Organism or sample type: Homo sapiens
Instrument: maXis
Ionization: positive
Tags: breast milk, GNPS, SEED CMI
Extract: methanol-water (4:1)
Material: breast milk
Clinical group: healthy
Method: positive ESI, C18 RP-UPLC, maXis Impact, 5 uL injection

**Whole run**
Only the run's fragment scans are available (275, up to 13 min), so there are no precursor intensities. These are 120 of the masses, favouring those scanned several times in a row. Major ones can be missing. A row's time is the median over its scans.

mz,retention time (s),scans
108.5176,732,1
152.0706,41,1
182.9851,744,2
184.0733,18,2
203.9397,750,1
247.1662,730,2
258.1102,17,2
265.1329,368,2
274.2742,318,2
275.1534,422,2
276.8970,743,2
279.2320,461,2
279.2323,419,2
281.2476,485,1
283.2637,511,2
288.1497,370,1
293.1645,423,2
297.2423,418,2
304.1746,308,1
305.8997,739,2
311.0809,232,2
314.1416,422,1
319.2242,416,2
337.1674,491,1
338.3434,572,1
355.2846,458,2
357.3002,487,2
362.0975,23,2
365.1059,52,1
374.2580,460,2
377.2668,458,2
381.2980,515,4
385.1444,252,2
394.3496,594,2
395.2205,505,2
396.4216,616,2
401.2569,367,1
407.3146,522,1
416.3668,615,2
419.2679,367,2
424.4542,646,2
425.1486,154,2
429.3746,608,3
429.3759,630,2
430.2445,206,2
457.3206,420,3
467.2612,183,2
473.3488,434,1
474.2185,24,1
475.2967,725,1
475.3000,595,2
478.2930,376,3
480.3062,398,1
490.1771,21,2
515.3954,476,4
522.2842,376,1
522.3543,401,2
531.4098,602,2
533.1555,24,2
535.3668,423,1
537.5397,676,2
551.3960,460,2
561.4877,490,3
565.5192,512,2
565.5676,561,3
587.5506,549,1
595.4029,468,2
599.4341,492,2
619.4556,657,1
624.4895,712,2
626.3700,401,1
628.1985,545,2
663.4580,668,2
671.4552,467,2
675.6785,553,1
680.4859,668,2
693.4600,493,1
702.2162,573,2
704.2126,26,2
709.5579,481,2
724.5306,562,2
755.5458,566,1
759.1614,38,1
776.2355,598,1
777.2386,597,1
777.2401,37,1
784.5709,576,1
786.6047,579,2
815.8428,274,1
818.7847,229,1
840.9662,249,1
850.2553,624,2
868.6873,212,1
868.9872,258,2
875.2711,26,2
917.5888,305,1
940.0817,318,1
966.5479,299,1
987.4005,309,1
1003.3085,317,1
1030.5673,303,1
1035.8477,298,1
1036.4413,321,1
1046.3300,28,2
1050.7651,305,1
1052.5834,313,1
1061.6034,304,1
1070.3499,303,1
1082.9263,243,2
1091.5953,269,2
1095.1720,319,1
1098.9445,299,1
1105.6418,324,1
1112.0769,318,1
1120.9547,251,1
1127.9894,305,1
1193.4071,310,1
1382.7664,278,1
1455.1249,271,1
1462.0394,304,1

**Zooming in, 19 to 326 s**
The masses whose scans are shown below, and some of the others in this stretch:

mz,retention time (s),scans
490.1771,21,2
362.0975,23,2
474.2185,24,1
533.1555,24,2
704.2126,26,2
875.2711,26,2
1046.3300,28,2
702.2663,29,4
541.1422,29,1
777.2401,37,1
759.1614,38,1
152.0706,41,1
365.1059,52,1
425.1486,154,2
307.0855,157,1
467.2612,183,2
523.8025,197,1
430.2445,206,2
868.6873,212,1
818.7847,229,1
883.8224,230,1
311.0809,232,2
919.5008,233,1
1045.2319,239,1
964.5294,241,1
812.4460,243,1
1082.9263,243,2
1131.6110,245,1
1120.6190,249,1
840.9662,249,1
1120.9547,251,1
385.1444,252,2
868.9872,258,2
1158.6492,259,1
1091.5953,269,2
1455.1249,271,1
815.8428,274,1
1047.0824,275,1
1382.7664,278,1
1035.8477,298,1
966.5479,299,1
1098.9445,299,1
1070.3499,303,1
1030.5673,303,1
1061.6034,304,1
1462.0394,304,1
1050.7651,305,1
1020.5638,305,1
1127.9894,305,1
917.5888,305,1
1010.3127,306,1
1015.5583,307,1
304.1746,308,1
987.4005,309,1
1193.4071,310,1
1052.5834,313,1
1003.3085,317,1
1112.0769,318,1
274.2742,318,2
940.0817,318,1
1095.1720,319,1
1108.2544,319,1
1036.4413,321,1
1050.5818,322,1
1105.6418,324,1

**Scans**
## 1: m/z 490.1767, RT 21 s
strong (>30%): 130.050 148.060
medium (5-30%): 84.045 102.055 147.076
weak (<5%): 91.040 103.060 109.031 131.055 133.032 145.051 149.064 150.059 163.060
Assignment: Reads as magnesium adduct ion (MgC17H30N4O11+). Estimated probability 0.56.

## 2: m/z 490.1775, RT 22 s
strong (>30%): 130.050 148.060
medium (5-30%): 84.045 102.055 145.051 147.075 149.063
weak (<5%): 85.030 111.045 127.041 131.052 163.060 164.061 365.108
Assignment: Reads as magnesium adduct ion (MgC17H30N4O11+). Estimated probability 0.56.

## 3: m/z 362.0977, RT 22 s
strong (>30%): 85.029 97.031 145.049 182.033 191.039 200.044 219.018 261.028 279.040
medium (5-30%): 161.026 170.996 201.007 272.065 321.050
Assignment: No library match. No formula scored well. Precursor loses C6H10O5 to 200.044, C6H12O6 to 182.033. Small ions: 85.029 C4H5O2+.

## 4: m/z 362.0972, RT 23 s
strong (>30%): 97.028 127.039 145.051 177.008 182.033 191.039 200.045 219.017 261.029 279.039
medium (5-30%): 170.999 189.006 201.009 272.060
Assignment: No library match. No formula scored well. Precursor loses C6H10O5 to 200.045, C6H12O6 to 182.033. Small ions: 127.039 C6H7O3+.

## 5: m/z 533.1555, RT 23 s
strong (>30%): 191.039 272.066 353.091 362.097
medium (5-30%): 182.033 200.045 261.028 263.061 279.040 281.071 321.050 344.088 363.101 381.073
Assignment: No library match. Candidate ion formulas, none certain: C20H29N4O11S+ 0.11. Precursor loses C6H12O6 to 353.091.

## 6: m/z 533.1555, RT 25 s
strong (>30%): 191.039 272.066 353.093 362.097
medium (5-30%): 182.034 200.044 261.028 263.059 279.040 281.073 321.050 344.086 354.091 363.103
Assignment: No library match. Candidate ion formulas, none certain: C20H29N4O11S+ 0.13. Precursor loses C6H12O6 to 353.093.

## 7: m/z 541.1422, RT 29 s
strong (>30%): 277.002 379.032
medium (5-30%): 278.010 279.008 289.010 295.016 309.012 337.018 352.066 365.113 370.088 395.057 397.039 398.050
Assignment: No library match. No formula scored well.

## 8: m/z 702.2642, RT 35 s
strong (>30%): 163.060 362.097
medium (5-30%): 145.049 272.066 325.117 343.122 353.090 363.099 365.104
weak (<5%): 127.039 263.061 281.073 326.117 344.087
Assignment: Ion formula probably C24H48NO22+. Another ion of the same compound would help confirm this.

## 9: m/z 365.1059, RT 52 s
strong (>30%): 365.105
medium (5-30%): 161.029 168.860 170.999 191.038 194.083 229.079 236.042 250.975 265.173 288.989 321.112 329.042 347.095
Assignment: Ion formula probably C12H22NaO11+. A better scan would help confirm this.

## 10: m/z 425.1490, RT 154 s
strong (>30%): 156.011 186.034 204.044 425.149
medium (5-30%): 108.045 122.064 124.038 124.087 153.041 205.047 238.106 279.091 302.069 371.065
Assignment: Ion C18H25N4O6S+, likely [M+H]+ of C18H24N4O6S; structure open. Estimated probability 0.70.
Fragment ions:
  108.045 = C6H6NO+
  122.064 = C4H12NOS+
  124.038 = C6H6NO2+
  124.087 = C6H10N3+
  153.041 = C5H5N4O2+
  156.011 = C6H6NO2S+
  238.106 = C10H14N4O3+•
  279.091 = C12H15N4O2S+
  302.069 = C12H16NO6S+
  425.149 = C18H25N4O6S+ (precursor)
Chance of each structure for C18H24N4O6S [M+H]+:
  Cc1cc(C)nc(NS(=O)(=O)c2ccc(NC3OC(C)C(O)C(O)C3O)cc2)n1 (in silico) (0.15)
  something else (0.85)

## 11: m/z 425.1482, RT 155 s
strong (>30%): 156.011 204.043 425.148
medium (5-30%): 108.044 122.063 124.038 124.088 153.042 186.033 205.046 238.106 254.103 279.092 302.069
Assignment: Ion C18H25N4O6S+, likely [M+H]+ of C18H24N4O6S; structure open. Estimated probability 0.90. Likely class: Benzene and substituted derivatives.
Fragment ions:
  108.044 = C6H6NO+
  122.063 = C4H12NOS+
  124.038 = C6H6NO2+
  124.088 = C6H10N3+
  153.042 = C7H7NO3+•
  156.011 = C6H6NO2S+
  186.033 = C6H8N3O2S+
  238.106 = C10H14N4O3+•
  254.103 = C12H16NO5+
  279.092 = C12H15N4O2S+
  302.069 = C12H16NO6S+
  425.148 = C18H25N4O6S+ (precursor)
Chance of each structure for C18H24N4O6S [M+H]+:
  Cc1cc(C)nc(NS(=O)(=O)c2ccc(NC3OC(C)C(O)C(O)C3O)cc2)n1 (in silico) (0.22)
  something else (0.78)

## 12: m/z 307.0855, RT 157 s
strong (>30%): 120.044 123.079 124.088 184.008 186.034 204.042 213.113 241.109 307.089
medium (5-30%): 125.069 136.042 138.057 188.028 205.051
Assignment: Tentatively Cc1cc(C)nc(NS(=O)(=O)c2ccc(NC=O)cc2)n1 (C13H14N4O3S, [M+H]+). Estimated probability 0.69. Likely class: Benzene and substituted derivatives.
Fragment ions:
  120.044 = C7H6NO+
  123.079 = C6H9N3+•
  124.088 = C6H10N3+
  136.042 = C4H10NO2S+
  188.028 = C9H6N3S+
  213.113 = C12H13N4+ (CH2O3S lost)
  241.109 = C13H13N4O+ (H2O2S lost)
  307.089 = C13H15N4O3S+ (precursor)
Chance of each structure for C13H14N4O3S [M+H]+:
  Cc1cc(C)nc(NS(=O)(=O)c2ccc(NC=O)cc2)n1 (0.69)
  something else (0.31)

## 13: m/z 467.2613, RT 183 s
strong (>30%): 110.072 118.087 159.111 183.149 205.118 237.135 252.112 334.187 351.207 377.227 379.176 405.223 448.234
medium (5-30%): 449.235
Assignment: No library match. No formula scored well. Small ions: 118.087 C5H12NO2+.

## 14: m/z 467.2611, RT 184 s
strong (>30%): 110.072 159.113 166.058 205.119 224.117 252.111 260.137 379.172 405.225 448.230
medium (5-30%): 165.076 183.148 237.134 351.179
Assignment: Ion formula probably C23H40NaO8+. This spectrum alone may not be enough to confirm it.

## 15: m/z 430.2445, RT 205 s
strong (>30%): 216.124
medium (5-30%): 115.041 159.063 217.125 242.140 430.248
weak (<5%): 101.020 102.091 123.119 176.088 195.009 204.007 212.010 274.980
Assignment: [M+H]+ of C21H35NO8, probably COC(=O)CCC(=O)OCCN1C(C)(C)CC(OC(=O)CCC(=O)OC)CC1(C)C. Estimated probability 0.75.
Fragment ions:
  102.091 = C5H12NO+
  115.041 = C8H5N+•
  216.124 = C10H18NO4+
  242.140 = C12H20NO4+
  430.248 = C21H36NO8+ (precursor)
Chance of each structure for C21H35NO8 [M+H]+:
  COC(=O)CCC(=O)OCCN1C(C)(C)CC(OC(=O)CCC(=O)OC)CC1(C)C (0.75)
  something else (0.25)

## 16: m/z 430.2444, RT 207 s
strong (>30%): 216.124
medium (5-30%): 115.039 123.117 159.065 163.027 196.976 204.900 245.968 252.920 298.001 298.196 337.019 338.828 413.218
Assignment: Ion formula probably C21H36NO8+. A better scan would help confirm this. Estimated probability 0.76.
Fragment ions:
  115.039 = C5H7O3+
  123.117 = C9H15+
  159.065 = C7H11O4+
  216.124 = C10H18NO4+
  413.218 = C21H33O8+ (NH3 lost)

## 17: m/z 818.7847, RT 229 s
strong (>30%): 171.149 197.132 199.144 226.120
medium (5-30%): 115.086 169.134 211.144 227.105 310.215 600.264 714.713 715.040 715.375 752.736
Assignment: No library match. No formula scored well. Small ions: 171.149 C9H19N2O+, 169.134 C9H17N2O+, 115.086 C5H11N2O+.

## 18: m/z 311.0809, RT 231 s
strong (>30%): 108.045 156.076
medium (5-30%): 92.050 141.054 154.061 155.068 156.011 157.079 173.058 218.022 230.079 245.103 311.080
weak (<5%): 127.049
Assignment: [M+H]+ of C12H14N4O4S, probably Sulfadimethoxine, COc1cc(NS(=O)(=O)c2ccc(N)cc2)nc(OC)n1. Estimated probability 0.78. Likely class: Benzene and substituted derivatives.
Fragment ions:
  92.050 = C6H6N+ (*c1ccc(N)cc1)
  108.045 = C6H6NO+
  154.061 = C6H8N3O2+ (*Nc1cc(OC)nc(OC)n1)
  156.011 = C6H6NO2S+ (*S(=O)(=O)c1ccc(N)cc1)
  156.076 = C6H10N3O2+ (*Nc1cc(OC)nc(OC)n1)
  173.058 = C9H7N3O+•
  218.022 = C6H8N3O4S+ (*S(=O)(=O)Nc1cc(OC)nc(OC)n1)
  245.103 = C12H13N4O2+ (H2O2S lost)
  311.080 = C12H15N4O4S+ (precursor)
Chance of each structure for C12H14N4O4S [M+H]+:
  Sulfadimethoxine, COc1cc(NS(=O)(=O)c2ccc(N)cc2)nc(OC)n1 (0.78)
  sulphamoprine, COc1cc(OC)nc(NS(=O)(=O)c2ccc(N)cc2)n1 (0.09)
  Sulfadoxine, COc1ncnc(NS(=O)(=O)c2ccc(N)cc2)c1OC (0.05)
  something else (0.08)

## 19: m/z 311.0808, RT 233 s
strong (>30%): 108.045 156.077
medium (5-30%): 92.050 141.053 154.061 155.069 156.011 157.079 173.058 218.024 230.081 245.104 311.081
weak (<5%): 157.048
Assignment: [M+H]+ of C12H14N4O4S, probably Sulfadimethoxine, COc1cc(NS(=O)(=O)c2ccc(N)cc2)nc(OC)n1. Estimated probability 0.78. Likely class: Benzene and substituted derivatives.
Fragment ions:
  92.050 = C6H6N+ (*c1ccc(N)cc1)
  108.045 = C6H6NO+
  154.061 = C6H8N3O2+ (*Nc1cc(OC)nc(OC)n1)
  156.011 = C6H6NO2S+ (*S(=O)(=O)c1ccc(N)cc1)
  156.077 = C6H10N3O2+ (*Nc1cc(OC)nc(OC)n1)
  173.058 = C9H7N3O+•
  245.104 = C12H13N4O2+ (H2O2S lost)
  311.081 = C12H15N4O4S+ (precursor)
Chance of each structure for C12H14N4O4S [M+H]+:
  Sulfadimethoxine, COc1cc(NS(=O)(=O)c2ccc(N)cc2)nc(OC)n1 (0.78)
  sulphamoprine, COc1cc(OC)nc(NS(=O)(=O)c2ccc(N)cc2)n1 (0.09)
  Sulfadoxine, COc1ncnc(NS(=O)(=O)c2ccc(N)cc2)c1OC (0.05)
  something else (0.08)

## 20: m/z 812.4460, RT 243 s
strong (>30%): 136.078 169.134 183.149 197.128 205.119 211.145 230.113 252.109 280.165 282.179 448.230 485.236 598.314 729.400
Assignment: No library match. No formula scored well. Small ions: 169.134 C9H17N2O+.

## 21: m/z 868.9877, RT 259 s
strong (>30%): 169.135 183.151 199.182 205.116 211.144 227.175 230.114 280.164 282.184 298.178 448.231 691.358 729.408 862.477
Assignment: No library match. No formula scored well.

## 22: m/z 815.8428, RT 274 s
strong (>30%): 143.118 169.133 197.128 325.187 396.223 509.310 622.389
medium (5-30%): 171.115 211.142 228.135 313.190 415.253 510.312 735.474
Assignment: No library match. No formula scored well. Small ions: 143.118 C7H15N2O+.

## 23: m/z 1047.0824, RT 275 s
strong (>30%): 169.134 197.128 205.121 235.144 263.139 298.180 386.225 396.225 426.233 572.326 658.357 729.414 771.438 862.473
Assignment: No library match. No formula scored well. Small ions: 169.134 C9H17N2O+.

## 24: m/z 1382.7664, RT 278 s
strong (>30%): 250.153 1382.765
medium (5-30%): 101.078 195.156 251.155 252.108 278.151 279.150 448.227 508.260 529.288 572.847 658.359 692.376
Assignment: Ion formula probably C65H104N15O18+. Estimated probability 0.79.
Fragment ions:
  278.151 = C14H20N3O3+
  279.150 = C18H19N2O+
  1382.765 = C65H104N15O18+ (precursor)

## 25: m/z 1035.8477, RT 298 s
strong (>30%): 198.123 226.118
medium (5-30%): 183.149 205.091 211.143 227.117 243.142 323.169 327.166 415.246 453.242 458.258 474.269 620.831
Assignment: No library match. No formula scored well.

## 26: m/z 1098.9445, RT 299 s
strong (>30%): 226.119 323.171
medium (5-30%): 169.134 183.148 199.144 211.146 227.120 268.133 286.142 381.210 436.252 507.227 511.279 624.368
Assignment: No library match. No formula scored well. Small ions: 169.134 C9H17N2O+.

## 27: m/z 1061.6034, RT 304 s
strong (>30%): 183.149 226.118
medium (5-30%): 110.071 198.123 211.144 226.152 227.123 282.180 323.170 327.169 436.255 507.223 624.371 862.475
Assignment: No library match. No formula scored well. Small ions: 110.071 C5H8N3+. Commonly read as 110.071 (histidine immonium), though other structures fit.

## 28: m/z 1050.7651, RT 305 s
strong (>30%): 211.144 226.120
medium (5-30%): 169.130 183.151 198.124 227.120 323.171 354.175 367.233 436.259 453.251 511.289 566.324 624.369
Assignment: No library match. No formula scored well.

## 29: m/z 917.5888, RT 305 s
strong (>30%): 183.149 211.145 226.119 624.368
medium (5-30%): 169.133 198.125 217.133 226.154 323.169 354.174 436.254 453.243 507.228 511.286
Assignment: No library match. No formula scored well.

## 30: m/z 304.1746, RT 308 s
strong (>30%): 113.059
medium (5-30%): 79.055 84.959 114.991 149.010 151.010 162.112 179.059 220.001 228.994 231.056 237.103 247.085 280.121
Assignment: Ion formula probably C14H26NO6+. Estimated probability 0.52. Likely class: Carboxylic acids and derivatives.
Fragment ions:
  79.055 = C6H7+
  113.059 = C6H9O2+
  162.112 = C7H16NO3+
Chance of each structure for C14H22O6 [M+NH4]+:
  C=C(C)C(=O)OCCOCCOCCOC(=O)C(=C)C (0.44)
  something else (0.56)

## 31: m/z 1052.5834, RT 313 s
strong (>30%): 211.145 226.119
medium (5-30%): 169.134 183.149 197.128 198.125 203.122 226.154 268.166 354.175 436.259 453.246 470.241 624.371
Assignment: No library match. No formula scored well. Small ions: 169.134 C9H17N2O+.

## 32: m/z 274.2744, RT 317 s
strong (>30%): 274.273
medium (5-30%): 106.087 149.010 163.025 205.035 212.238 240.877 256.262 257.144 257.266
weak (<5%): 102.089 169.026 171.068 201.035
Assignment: Composition C16H36NO2+; not identified further.

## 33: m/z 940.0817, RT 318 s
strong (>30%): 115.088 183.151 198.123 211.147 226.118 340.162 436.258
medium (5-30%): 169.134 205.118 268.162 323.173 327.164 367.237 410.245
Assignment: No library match. No formula scored well. Small ions: 169.134 C9H17N2O+.

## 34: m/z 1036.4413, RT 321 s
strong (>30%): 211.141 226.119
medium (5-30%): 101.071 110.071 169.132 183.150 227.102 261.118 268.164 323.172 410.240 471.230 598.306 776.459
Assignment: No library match. No formula scored well. Small ions: 110.071 C5H8N3+, 101.071 C4H9N2O+. Commonly read as 110.071 (histidine immonium), though other structures fit.

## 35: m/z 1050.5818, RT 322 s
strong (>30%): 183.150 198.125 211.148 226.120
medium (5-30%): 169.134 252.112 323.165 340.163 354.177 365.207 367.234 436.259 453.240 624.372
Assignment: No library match. No formula scored well. Small ions: 169.134 C9H17N2O+.

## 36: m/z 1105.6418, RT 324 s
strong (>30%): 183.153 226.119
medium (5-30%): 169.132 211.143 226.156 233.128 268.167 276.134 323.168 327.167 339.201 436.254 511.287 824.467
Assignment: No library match. No formula scored well.

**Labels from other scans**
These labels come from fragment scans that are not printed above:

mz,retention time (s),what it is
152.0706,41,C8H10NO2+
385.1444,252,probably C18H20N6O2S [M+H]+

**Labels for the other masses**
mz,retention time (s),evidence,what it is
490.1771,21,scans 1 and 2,probably a magnesium adduct ion
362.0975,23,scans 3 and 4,not assigned
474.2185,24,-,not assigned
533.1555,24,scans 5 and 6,not assigned
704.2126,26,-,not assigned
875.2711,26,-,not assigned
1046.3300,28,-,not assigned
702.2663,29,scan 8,tentatively C24H48NO22+
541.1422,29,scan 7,not assigned
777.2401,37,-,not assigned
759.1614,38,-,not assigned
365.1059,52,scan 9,tentatively C12H22NaO11+
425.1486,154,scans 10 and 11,probably C18H24N4O6S [M+H]+
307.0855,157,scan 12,"tentatively Cc1cc(C)nc(NS(=O)(=O)c2ccc(NC=O)cc2)n1, C13H14N4O3S [M+H]+"
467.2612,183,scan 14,tentatively C23H40NaO8+
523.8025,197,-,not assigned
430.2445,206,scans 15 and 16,"likely COC(=O)CCC(=O)OCCN1C(C)(C)CC(OC(=O)CCC(=O)OC)CC1(C)C, C21H35NO8 [M+H]+, usually a lab contaminant"
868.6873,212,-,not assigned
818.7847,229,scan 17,not assigned
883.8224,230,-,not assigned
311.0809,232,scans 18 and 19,"likely Sulfadimethoxine, C12H14N4O4S [M+H]+, often an added standard"
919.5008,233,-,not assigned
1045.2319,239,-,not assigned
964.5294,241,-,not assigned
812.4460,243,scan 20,not assigned
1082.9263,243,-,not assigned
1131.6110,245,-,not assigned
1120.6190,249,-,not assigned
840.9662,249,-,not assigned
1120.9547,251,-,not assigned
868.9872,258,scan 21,not assigned
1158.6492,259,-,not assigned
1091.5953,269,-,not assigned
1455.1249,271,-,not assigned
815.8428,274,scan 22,not assigned
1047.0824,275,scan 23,not assigned
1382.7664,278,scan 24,tentatively C65H104N15O18+
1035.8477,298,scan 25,not assigned
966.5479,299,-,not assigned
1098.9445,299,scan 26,not assigned
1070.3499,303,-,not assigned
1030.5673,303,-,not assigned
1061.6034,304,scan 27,not assigned
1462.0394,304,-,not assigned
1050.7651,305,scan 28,not assigned
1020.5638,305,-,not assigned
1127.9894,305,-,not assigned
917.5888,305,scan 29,not assigned
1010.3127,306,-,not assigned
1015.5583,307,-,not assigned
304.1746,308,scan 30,tentatively C14H26NO6+
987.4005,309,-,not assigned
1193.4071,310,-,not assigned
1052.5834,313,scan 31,not assigned
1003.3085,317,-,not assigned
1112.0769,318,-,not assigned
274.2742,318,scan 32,probably C16H36NO2+
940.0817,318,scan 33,not assigned
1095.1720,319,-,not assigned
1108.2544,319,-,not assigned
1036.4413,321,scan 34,not assigned
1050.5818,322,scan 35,not assigned
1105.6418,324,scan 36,not assigned